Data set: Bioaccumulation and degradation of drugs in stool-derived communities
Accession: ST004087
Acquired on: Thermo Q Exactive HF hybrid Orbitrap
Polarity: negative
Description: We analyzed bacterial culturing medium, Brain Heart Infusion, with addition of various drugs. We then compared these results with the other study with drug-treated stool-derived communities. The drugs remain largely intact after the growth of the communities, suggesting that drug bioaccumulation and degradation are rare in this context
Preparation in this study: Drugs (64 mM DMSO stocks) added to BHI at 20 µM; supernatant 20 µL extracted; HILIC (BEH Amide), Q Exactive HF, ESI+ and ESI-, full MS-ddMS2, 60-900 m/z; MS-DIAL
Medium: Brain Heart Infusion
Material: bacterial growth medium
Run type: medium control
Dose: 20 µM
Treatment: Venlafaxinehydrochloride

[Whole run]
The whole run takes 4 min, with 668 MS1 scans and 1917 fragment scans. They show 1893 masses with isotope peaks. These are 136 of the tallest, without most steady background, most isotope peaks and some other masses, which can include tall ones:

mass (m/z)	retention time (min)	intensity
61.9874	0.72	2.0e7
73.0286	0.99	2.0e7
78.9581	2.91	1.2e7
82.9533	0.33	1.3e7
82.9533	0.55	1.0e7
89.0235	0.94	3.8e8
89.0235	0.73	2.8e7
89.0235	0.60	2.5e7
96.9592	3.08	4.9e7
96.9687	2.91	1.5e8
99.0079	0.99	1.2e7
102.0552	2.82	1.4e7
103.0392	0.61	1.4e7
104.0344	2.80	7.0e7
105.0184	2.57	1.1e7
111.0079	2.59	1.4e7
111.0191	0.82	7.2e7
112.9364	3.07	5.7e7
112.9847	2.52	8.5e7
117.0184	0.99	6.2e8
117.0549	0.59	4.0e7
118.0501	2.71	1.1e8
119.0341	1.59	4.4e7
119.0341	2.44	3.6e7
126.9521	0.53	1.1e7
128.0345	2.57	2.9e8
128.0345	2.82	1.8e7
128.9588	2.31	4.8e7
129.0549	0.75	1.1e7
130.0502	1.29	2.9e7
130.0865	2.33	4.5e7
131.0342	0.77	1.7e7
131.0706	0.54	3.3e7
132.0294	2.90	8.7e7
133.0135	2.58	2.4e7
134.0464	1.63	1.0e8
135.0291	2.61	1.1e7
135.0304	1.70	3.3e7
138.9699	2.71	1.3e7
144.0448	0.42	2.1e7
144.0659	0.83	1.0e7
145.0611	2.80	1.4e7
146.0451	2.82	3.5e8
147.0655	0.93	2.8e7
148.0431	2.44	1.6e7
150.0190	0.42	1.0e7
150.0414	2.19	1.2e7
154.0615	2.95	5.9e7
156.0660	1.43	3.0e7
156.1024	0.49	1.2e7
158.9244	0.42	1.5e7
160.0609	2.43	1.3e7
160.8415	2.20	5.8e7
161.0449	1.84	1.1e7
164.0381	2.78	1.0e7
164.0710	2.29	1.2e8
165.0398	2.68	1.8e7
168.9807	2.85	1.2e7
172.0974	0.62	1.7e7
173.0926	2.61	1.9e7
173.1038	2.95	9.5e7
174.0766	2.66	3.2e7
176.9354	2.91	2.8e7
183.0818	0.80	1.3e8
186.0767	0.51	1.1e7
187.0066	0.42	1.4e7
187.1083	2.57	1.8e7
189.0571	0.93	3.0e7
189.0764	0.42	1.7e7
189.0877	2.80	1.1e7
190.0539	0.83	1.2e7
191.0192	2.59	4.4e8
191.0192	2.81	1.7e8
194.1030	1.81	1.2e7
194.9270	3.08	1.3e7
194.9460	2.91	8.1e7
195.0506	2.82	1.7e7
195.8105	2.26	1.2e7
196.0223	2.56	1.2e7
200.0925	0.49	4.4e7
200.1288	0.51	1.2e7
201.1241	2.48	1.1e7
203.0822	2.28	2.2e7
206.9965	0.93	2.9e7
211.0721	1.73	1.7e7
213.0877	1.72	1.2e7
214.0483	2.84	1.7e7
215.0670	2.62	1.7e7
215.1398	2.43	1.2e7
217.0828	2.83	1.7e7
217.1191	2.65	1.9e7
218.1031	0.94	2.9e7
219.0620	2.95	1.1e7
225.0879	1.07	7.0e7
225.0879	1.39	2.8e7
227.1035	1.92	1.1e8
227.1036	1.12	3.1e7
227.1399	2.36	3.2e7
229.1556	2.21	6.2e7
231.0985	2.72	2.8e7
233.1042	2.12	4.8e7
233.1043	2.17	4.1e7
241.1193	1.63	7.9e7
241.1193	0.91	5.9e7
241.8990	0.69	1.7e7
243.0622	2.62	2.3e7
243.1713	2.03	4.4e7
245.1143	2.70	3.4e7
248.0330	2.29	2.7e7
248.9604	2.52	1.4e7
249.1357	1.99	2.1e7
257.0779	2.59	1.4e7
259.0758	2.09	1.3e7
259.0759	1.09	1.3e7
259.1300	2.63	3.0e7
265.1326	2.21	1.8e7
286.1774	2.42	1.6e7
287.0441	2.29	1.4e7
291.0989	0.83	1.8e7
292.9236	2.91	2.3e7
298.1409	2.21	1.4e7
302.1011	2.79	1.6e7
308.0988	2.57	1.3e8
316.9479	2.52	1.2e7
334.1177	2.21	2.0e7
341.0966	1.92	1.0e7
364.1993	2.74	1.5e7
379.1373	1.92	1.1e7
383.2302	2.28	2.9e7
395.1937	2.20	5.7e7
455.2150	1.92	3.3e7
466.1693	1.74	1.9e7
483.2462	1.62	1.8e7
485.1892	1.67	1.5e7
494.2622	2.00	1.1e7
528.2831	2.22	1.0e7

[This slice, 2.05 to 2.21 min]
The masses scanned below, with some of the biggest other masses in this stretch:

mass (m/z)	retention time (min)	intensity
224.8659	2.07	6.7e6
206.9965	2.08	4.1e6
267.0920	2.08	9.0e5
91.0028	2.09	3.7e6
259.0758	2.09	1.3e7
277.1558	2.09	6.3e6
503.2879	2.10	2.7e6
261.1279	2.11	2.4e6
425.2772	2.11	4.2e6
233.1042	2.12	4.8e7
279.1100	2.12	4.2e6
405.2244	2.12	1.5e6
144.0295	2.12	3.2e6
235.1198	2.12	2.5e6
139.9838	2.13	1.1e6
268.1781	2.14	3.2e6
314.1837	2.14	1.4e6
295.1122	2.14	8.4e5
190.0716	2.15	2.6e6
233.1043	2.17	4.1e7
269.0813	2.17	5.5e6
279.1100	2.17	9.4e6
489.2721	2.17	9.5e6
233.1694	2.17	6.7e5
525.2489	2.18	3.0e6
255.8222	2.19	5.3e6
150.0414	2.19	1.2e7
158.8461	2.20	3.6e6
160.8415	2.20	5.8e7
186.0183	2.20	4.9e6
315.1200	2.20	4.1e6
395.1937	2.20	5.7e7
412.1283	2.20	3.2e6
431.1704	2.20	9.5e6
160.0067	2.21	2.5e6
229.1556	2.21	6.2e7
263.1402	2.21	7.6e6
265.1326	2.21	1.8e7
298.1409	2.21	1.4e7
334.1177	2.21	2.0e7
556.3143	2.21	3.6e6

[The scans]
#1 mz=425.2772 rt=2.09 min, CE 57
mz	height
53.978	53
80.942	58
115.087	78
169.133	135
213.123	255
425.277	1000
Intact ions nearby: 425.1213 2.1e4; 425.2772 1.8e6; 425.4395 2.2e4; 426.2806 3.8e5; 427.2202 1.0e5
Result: Likely formula C21H38N4O5 ([M-H]-, ion C21H37N4O5-). This scan alone may not settle the call. Confidence 0.89.
Assigned peaks: 115.087: C5H11N2O-; 169.133: C9H17N2O-; 213.123: C10H17N2O3-; 425.277: precursor
Candidates for C21H38N4O5 [M-H]-, with the chance of each: CC(C)CC(NC(=O)C(N)C(C)C)C(=O)N1CCCC1C(=O)NC(C(=O)O)C(C)C (0.06); CC(C)CC(N)C(=O)NC(C(=O)N1CCCC1C(=O)NC(C(=O)O)C(C)C)C(C)C (in silico) (0.03); CCC(C)C(NC(=O)C(N)C(C)C)C(=O)N1CCCC1C(=O)NC(C(=O)O)C(C)C (in silico) (0.03); other (0.88)

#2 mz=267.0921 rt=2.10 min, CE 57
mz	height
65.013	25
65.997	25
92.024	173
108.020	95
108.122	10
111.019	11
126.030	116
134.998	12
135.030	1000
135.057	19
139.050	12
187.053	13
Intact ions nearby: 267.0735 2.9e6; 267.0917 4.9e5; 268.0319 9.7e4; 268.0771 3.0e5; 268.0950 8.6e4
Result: Best ion formula, uncertain: C11H15N4O2S-. Confidence 0.58. The spectrum may be mixed.
Assigned peaks: 92.024: C4H2N3-; 108.020: C4H2N3O-; 126.030: C4H4N3O2-; 135.030: C5H3N4O-
Candidates for C11H16N4O2S [M-H]-, with the chance of each: CSCCC1NC(=O)C(Cc2cnc[nH]2)NC1=O (in silico) (0.14); other (0.86)

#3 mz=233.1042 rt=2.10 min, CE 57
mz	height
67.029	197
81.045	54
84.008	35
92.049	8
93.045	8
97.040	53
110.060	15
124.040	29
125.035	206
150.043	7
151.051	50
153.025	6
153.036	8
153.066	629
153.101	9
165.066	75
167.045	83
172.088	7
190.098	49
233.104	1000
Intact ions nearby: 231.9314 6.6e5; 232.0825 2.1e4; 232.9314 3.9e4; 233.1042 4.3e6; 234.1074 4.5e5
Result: C11H14N4O2, [M-H]-: Cyclo(his-pro) or an isomer (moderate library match). O=C1NC(Cc2cnc[nH]2)C(=O)N2CCCC12. Compound class: Organic acids and derivatives / Carboxylic acids and derivatives.
Assigned peaks: 67.029: C3H3N2-; 81.045: C4H5N2-; 84.008: C3H2NO2-; 97.040: C4H5N2O-; 125.035: C5H5N2O2-; 151.051: C7H7N2O2- loss of C4H6N2; 153.066: C7H9N2O2- loss of C4H4N2; 165.066: C8H9N2O2- loss of C3H4N2; 190.098: C10H12N3O- loss of HNCO; 233.104: precursor

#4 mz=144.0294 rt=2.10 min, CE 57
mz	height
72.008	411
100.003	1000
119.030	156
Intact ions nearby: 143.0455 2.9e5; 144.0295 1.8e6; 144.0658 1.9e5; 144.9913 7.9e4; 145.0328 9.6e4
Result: Likely formula C5H7NO4 ([M-H]-, ion C5H6NO4-). Confidence 0.73.
Assigned peaks: 72.008: C2H2NO2- loss of C3H4O2; 100.003: C3H2NO3- loss of C2H4O

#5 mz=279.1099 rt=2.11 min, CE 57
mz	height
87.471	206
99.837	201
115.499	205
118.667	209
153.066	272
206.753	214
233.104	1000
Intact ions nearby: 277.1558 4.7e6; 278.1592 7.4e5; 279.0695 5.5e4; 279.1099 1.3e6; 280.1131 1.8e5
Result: Elutes with scan 3, and the two masses fit one molecule, C11H14N4O2, as [M-H]- there and [M+HCOO]- here. So this ion is probably C12H15N4O4-.
Assigned peaks: 153.066: C7H9N2O2-; 233.104: C11H13N4O2- loss of CH2O2

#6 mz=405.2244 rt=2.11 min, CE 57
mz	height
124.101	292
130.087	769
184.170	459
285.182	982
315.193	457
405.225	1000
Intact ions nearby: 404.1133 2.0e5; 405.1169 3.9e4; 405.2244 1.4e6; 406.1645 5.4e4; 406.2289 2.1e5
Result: Likely formula C18H34N2O8 ([M-H]-, ion C18H33N2O8-). This scan alone may not settle the call. Confidence 0.76.
Assigned peaks: 130.087: C6H12NO2-; 184.170: C11H22NO-; 285.182: C14H25N2O4-; 315.193: C15H27N2O5- loss of C3H6O3; 405.225: precursor

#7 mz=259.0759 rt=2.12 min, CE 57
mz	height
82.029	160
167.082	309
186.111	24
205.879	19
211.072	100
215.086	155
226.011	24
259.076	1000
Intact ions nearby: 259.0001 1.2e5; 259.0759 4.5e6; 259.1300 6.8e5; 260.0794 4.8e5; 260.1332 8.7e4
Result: Likely PyroGlu-Met, CSCCC(NC(=O)C1CCC(=O)N1)C(=O)O or a close isomer (C10H16N2O4S, [M-H]-). Confidence 0.71. Likely class: Carboxylic acids and derivatives.
Assigned peaks: 82.029: C4H4NO-; 167.082: C8H11N2O2- loss of C2H4O2S; 211.072: C9H11N2O4- loss of CH4S; 215.086: C9H15N2O2S- loss of CO2; 259.076: precursor

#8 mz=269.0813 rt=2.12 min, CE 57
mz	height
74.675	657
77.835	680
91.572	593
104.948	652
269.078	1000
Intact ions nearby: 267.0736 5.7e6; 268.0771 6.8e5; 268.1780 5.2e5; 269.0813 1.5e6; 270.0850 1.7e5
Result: Ion formula C11H14ClN4O2-; adduct and structure open. Another ion of the same compound would help confirm this. Much of the strong signal is not assigned to this ion.

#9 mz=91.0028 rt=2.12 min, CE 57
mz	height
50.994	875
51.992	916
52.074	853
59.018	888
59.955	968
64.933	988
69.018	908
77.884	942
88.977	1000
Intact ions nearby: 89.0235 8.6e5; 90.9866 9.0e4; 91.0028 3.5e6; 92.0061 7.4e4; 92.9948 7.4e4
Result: Likely inorganic or metal-containing ion. This scan alone may not settle the call. Confidence 0.76.

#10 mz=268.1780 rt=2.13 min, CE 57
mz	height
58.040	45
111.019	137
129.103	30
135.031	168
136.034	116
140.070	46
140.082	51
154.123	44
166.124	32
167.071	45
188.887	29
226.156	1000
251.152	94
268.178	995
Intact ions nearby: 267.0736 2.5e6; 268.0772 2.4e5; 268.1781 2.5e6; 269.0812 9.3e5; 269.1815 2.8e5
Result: Likely formula C12H23N5O2 ([M-H]-, ion C12H22N5O2-). Confidence 0.73. Likely class: Carboxylic acids and derivatives.
Assigned peaks: 111.019: C4H3N2O2-; 135.031: C5H3N4O-; 140.070: C7H10NO2-; 140.082: C6H10N3O-; 154.123: C9H16NO-; 226.156: C11H20N3O2- loss of CH2N2; 251.152: C12H19N4O2- loss of NH3; 268.178: precursor
Candidates for C12H23N5O2 [M-H]-, with the chance of each: cyclo(L-Leu-Arg), CC(C)CC1NC(=O)C(CCCNC(=N)N)NC1=O (0.31); CCC(C)C1NC(=O)C(CCCNC(=N)N)NC1=O (in silico) (0.04); other (0.65)

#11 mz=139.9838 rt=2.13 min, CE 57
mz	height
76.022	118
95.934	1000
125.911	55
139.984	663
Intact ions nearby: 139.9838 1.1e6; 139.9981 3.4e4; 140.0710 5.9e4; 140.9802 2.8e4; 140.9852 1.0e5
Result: Best ion formula, uncertain: C2H6NO2S2-. Confidence 0.54. Likely class: Sulfonyls.
Assigned peaks: 76.022: C2H6NS- loss of O2S; 139.984: precursor
Candidates for C2H7NO2S2 [M-H]-, with the chance of each: Thiotaurine, NCCS(=O)(O)=S (0.48); other (0.52)

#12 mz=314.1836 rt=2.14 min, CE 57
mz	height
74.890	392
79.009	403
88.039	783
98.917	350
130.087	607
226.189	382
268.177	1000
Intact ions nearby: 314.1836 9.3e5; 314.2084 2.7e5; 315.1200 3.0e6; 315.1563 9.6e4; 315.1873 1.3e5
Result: Elutes with scan 10, and the two masses fit one molecule, C12H23N5O2, as [M-H]- there and [M+HCOO]- here. So this ion is probably C13H24N5O4-.
Assigned peaks: 88.039: C3H6NO2-; 130.087: C6H12NO2-; 226.189: C12H24N3O- loss of CN2O3; 268.177: C12H22N5O2- loss of CH2O2

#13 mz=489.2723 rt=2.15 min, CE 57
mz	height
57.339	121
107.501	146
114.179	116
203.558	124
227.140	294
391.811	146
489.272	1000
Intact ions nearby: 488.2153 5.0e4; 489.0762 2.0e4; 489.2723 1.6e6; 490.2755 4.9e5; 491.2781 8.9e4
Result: Best ion formula, uncertain: C25H37N4O6-. This scan alone may not settle the call.

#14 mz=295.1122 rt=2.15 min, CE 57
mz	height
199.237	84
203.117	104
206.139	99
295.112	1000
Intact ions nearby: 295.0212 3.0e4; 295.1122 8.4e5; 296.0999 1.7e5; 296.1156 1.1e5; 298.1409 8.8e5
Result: Best ion formula, uncertain: C14H19N2O3S-. This scan alone may not settle the call.

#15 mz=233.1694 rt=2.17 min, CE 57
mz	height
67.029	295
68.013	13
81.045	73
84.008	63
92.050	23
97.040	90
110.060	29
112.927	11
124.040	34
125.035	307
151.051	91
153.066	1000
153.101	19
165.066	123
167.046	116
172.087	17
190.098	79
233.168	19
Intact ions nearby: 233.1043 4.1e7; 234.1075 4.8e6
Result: No confident formula. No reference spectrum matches. The spectrum may be mixed.

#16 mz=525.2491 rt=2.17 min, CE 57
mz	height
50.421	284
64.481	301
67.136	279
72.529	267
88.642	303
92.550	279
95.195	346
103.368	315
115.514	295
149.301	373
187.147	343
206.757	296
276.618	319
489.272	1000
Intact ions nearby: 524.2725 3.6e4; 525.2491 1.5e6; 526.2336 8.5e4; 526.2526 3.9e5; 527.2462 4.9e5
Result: Best ion formula, uncertain: C25H38ClN4O6-. Another ion of the same compound would help confirm this. Much of the strong signal is not assigned to this ion.

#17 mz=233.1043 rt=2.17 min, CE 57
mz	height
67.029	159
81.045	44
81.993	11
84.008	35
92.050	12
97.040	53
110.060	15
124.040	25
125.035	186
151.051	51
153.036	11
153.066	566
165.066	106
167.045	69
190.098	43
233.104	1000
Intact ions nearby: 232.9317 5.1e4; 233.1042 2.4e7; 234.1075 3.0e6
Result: Comes out with scan 8, and the two masses fit one molecule, C11H14N4O2, as [M+Cl]- there and [M-H]- here. C11H14N4O2, seen as [M-H]-. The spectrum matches Cyclo(his-pro), O=C1NC(Cc2cnc[nH]2)C(=O)N2CCCC12 (MSI level 2). Class: Organic acids and derivatives > Carboxylic acids and derivatives.
Assigned peaks: 67.029: C3H3N2-; 81.045: C4H5N2-; 84.008: C3H2NO2-; 97.040: C4H5N2O-; 124.040: C6H6NO2-; 125.035: C5H5N2O2-; 151.051: C7H7N2O2- loss of C4H6N2; 153.066: C7H9N2O2- loss of C4H4N2; 165.066: C8H9N2O2- loss of C3H4N2; 190.098: C10H12N3O- loss of HNCO; 233.104: precursor

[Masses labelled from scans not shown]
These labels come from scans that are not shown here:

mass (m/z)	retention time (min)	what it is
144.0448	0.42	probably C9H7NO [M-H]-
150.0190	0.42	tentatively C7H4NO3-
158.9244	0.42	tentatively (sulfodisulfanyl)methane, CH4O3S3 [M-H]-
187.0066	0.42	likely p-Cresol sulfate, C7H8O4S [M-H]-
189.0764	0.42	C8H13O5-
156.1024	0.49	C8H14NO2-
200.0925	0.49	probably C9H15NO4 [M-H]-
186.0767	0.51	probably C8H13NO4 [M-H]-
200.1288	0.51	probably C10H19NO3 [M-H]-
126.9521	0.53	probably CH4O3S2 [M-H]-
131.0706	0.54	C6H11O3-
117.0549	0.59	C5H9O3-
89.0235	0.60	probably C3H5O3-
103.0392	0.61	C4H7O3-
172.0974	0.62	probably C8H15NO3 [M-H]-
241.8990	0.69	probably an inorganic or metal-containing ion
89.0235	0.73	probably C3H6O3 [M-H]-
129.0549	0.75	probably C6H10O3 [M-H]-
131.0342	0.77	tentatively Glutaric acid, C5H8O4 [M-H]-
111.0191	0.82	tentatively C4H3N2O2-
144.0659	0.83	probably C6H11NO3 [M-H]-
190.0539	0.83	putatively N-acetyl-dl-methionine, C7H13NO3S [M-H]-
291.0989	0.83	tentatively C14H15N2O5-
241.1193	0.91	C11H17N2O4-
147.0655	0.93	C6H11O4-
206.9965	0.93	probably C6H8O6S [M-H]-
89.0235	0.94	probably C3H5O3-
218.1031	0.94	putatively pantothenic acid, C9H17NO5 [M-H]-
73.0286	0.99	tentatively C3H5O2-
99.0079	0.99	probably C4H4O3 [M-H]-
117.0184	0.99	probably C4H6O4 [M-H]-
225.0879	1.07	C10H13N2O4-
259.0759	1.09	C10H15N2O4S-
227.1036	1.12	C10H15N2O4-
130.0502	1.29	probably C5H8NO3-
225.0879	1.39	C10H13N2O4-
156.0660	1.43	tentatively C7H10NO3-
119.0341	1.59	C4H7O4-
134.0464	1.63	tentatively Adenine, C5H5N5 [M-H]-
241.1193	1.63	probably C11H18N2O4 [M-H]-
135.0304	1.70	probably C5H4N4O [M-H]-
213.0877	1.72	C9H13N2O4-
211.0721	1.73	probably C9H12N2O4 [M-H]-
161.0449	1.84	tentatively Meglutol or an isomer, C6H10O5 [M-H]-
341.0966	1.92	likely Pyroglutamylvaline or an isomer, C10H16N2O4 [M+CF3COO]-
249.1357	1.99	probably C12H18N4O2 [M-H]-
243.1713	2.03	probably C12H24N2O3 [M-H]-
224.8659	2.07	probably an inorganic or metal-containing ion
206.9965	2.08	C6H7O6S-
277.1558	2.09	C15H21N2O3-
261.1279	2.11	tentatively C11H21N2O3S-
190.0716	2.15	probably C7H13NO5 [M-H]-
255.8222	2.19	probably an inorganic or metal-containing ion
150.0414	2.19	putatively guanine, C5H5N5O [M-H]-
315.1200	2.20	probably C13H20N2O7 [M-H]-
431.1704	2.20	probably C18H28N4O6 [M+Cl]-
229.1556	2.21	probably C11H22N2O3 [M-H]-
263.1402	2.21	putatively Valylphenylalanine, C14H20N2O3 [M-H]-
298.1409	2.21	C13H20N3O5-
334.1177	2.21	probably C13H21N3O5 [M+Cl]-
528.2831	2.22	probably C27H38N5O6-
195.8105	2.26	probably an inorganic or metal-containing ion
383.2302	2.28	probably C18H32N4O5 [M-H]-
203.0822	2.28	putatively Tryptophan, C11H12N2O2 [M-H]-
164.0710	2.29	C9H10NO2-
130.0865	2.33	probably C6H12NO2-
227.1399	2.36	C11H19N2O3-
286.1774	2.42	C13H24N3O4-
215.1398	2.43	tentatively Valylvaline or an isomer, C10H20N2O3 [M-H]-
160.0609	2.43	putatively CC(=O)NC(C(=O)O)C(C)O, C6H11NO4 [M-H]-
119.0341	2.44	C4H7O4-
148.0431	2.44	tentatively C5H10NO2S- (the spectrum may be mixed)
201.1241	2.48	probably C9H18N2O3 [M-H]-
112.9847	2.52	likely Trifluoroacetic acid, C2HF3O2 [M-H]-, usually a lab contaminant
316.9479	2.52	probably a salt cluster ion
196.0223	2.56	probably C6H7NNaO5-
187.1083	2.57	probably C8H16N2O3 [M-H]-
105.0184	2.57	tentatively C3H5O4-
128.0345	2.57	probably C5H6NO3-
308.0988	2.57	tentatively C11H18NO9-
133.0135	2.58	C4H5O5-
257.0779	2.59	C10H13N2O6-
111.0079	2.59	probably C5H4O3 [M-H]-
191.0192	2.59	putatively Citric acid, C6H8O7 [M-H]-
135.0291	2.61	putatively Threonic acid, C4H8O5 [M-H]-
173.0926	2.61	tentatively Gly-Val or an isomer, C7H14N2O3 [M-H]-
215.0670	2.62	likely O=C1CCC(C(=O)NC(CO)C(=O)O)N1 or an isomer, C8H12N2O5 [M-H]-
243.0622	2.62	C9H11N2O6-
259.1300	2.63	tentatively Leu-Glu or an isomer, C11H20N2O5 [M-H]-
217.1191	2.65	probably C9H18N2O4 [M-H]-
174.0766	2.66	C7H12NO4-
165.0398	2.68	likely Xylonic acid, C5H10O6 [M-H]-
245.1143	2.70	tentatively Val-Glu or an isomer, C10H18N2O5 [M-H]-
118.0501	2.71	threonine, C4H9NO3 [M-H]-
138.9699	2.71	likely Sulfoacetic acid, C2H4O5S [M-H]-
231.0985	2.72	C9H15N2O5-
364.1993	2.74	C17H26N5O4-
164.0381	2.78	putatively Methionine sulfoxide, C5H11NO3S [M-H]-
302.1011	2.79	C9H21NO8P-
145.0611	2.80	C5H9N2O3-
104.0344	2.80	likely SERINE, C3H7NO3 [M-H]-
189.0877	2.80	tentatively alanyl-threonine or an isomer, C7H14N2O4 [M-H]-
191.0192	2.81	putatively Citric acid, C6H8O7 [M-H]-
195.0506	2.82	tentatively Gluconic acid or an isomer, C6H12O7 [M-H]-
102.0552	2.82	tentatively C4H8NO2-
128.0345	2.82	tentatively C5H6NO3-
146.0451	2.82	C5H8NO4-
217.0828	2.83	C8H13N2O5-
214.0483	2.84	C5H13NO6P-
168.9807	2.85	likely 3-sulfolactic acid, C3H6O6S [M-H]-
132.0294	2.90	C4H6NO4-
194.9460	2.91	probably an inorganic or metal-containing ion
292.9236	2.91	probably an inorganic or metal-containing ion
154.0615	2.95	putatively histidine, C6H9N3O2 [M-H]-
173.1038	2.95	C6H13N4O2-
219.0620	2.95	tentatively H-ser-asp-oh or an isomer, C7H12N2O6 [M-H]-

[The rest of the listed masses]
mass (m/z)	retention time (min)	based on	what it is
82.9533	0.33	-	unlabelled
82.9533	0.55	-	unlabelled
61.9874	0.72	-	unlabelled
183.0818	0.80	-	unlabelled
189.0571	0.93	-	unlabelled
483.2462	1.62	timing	probably [2M-H]- of the molecule that gives 241.1193 (C11H18N2O4)
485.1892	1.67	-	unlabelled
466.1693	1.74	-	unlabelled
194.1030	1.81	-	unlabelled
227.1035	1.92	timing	probably [M-H]- of the molecule that gives 341.0966 (likely Pyroglutamylvaline or an isomer)
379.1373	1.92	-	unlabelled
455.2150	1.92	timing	probably [2M-H]- of the molecule that gives 341.0966 (likely Pyroglutamylvaline or an isomer)
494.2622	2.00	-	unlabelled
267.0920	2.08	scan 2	tentatively C11H15N4O2S- (the spectrum may be mixed)
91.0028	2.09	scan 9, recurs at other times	probably an inorganic or metal-containing ion (perhaps background, or a peak's tail)
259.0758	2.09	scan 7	likely PyroGlu-Met or an isomer, C10H16N2O4S [M-H]-
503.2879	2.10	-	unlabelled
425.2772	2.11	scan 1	probably C21H38N4O5 [M-H]-
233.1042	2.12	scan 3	tentatively Cyclo(his-pro) or an isomer, C11H14N4O2 [M-H]-
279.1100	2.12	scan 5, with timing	probably [M+HCOO]- of the molecule that gives 233.1042 (tentatively Cyclo(his-pro) or an isomer)
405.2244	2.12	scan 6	probably C18H34N2O8 [M-H]-
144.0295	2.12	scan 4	probably C5H7NO4 [M-H]-
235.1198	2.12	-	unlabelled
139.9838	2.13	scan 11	tentatively C2H6NO2S2-
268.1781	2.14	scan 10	probably C12H23N5O2 [M-H]-
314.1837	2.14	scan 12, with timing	probably [M+HCOO]- of the molecule that gives 268.1781 (C12H23N5O2)
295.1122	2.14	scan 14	tentatively C14H19N2O3S-
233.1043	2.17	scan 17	putatively Cyclo(his-pro), C11H14N4O2 [M-H]-
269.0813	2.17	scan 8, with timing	probably [M+Cl]- of the molecule that gives 233.1043 (putatively Cyclo(his-pro))
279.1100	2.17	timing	probably [M+HCOO]- of the molecule that gives 233.1043 (putatively Cyclo(his-pro))
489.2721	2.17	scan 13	tentatively C25H37N4O6-
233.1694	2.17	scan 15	unlabelled
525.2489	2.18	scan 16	tentatively C25H38ClN4O6- (the spectrum may be mixed)
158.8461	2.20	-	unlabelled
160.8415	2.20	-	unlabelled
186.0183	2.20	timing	probably [M+Cl]- of the molecule that gives 150.0414 (putatively guanine)
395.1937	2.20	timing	probably [M-H]- of the molecule that gives 431.1704 (C18H28N4O6)
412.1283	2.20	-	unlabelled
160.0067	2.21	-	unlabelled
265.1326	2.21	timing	probably [M+Cl]- of the molecule that gives 229.1556 (C11H22N2O3)
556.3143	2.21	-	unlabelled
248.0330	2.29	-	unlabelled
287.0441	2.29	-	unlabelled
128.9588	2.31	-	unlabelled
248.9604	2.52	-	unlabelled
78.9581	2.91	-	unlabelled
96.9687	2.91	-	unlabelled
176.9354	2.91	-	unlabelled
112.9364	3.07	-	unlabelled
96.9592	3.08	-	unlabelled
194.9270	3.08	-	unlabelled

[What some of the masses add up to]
- At 1.63 min, 2 masses probably come from one molecule, C11H18N2O4: 241.1193 [M-H]- and 483.2462 [2M-H]-.
- At 1.92 min, 3 masses probably come from one molecule, likely Pyroglutamylvaline or an isomer (C10H16N2O4): 341.0966 [M+CF3COO]-, 227.1035 [M-H]- and 455.2150 [2M-H]-.
- At 2.12 min, 2 masses probably come from one molecule, tentatively Cyclo(his-pro) or an isomer (C11H14N4O2): 233.1042 [M-H]- and 279.1100 [M+HCOO]-.
- At 2.14 min, 2 masses probably come from one molecule, C12H23N5O2: 268.1781 [M-H]- and 314.1837 [M+HCOO]-.
- At 2.17 min, 3 masses probably come from one molecule, putatively Cyclo(his-pro) (C11H14N4O2): 233.1043 [M-H]-, 279.1100 [M+HCOO]- and 269.0813 [M+Cl]-.
- At 2.19 min, 2 masses probably come from one molecule, putatively guanine (C5H5N5O): 150.0414 [M-H]- and 186.0183 [M+Cl]-.
- At 2.20 min, 2 masses probably come from one molecule, C18H28N4O6: 431.1704 [M+Cl]- and 395.1937 [M-H]-.
- At 2.21 min, 2 masses probably come from one molecule, C11H22N2O3: 229.1556 [M-H]- and 265.1326 [M+Cl]-.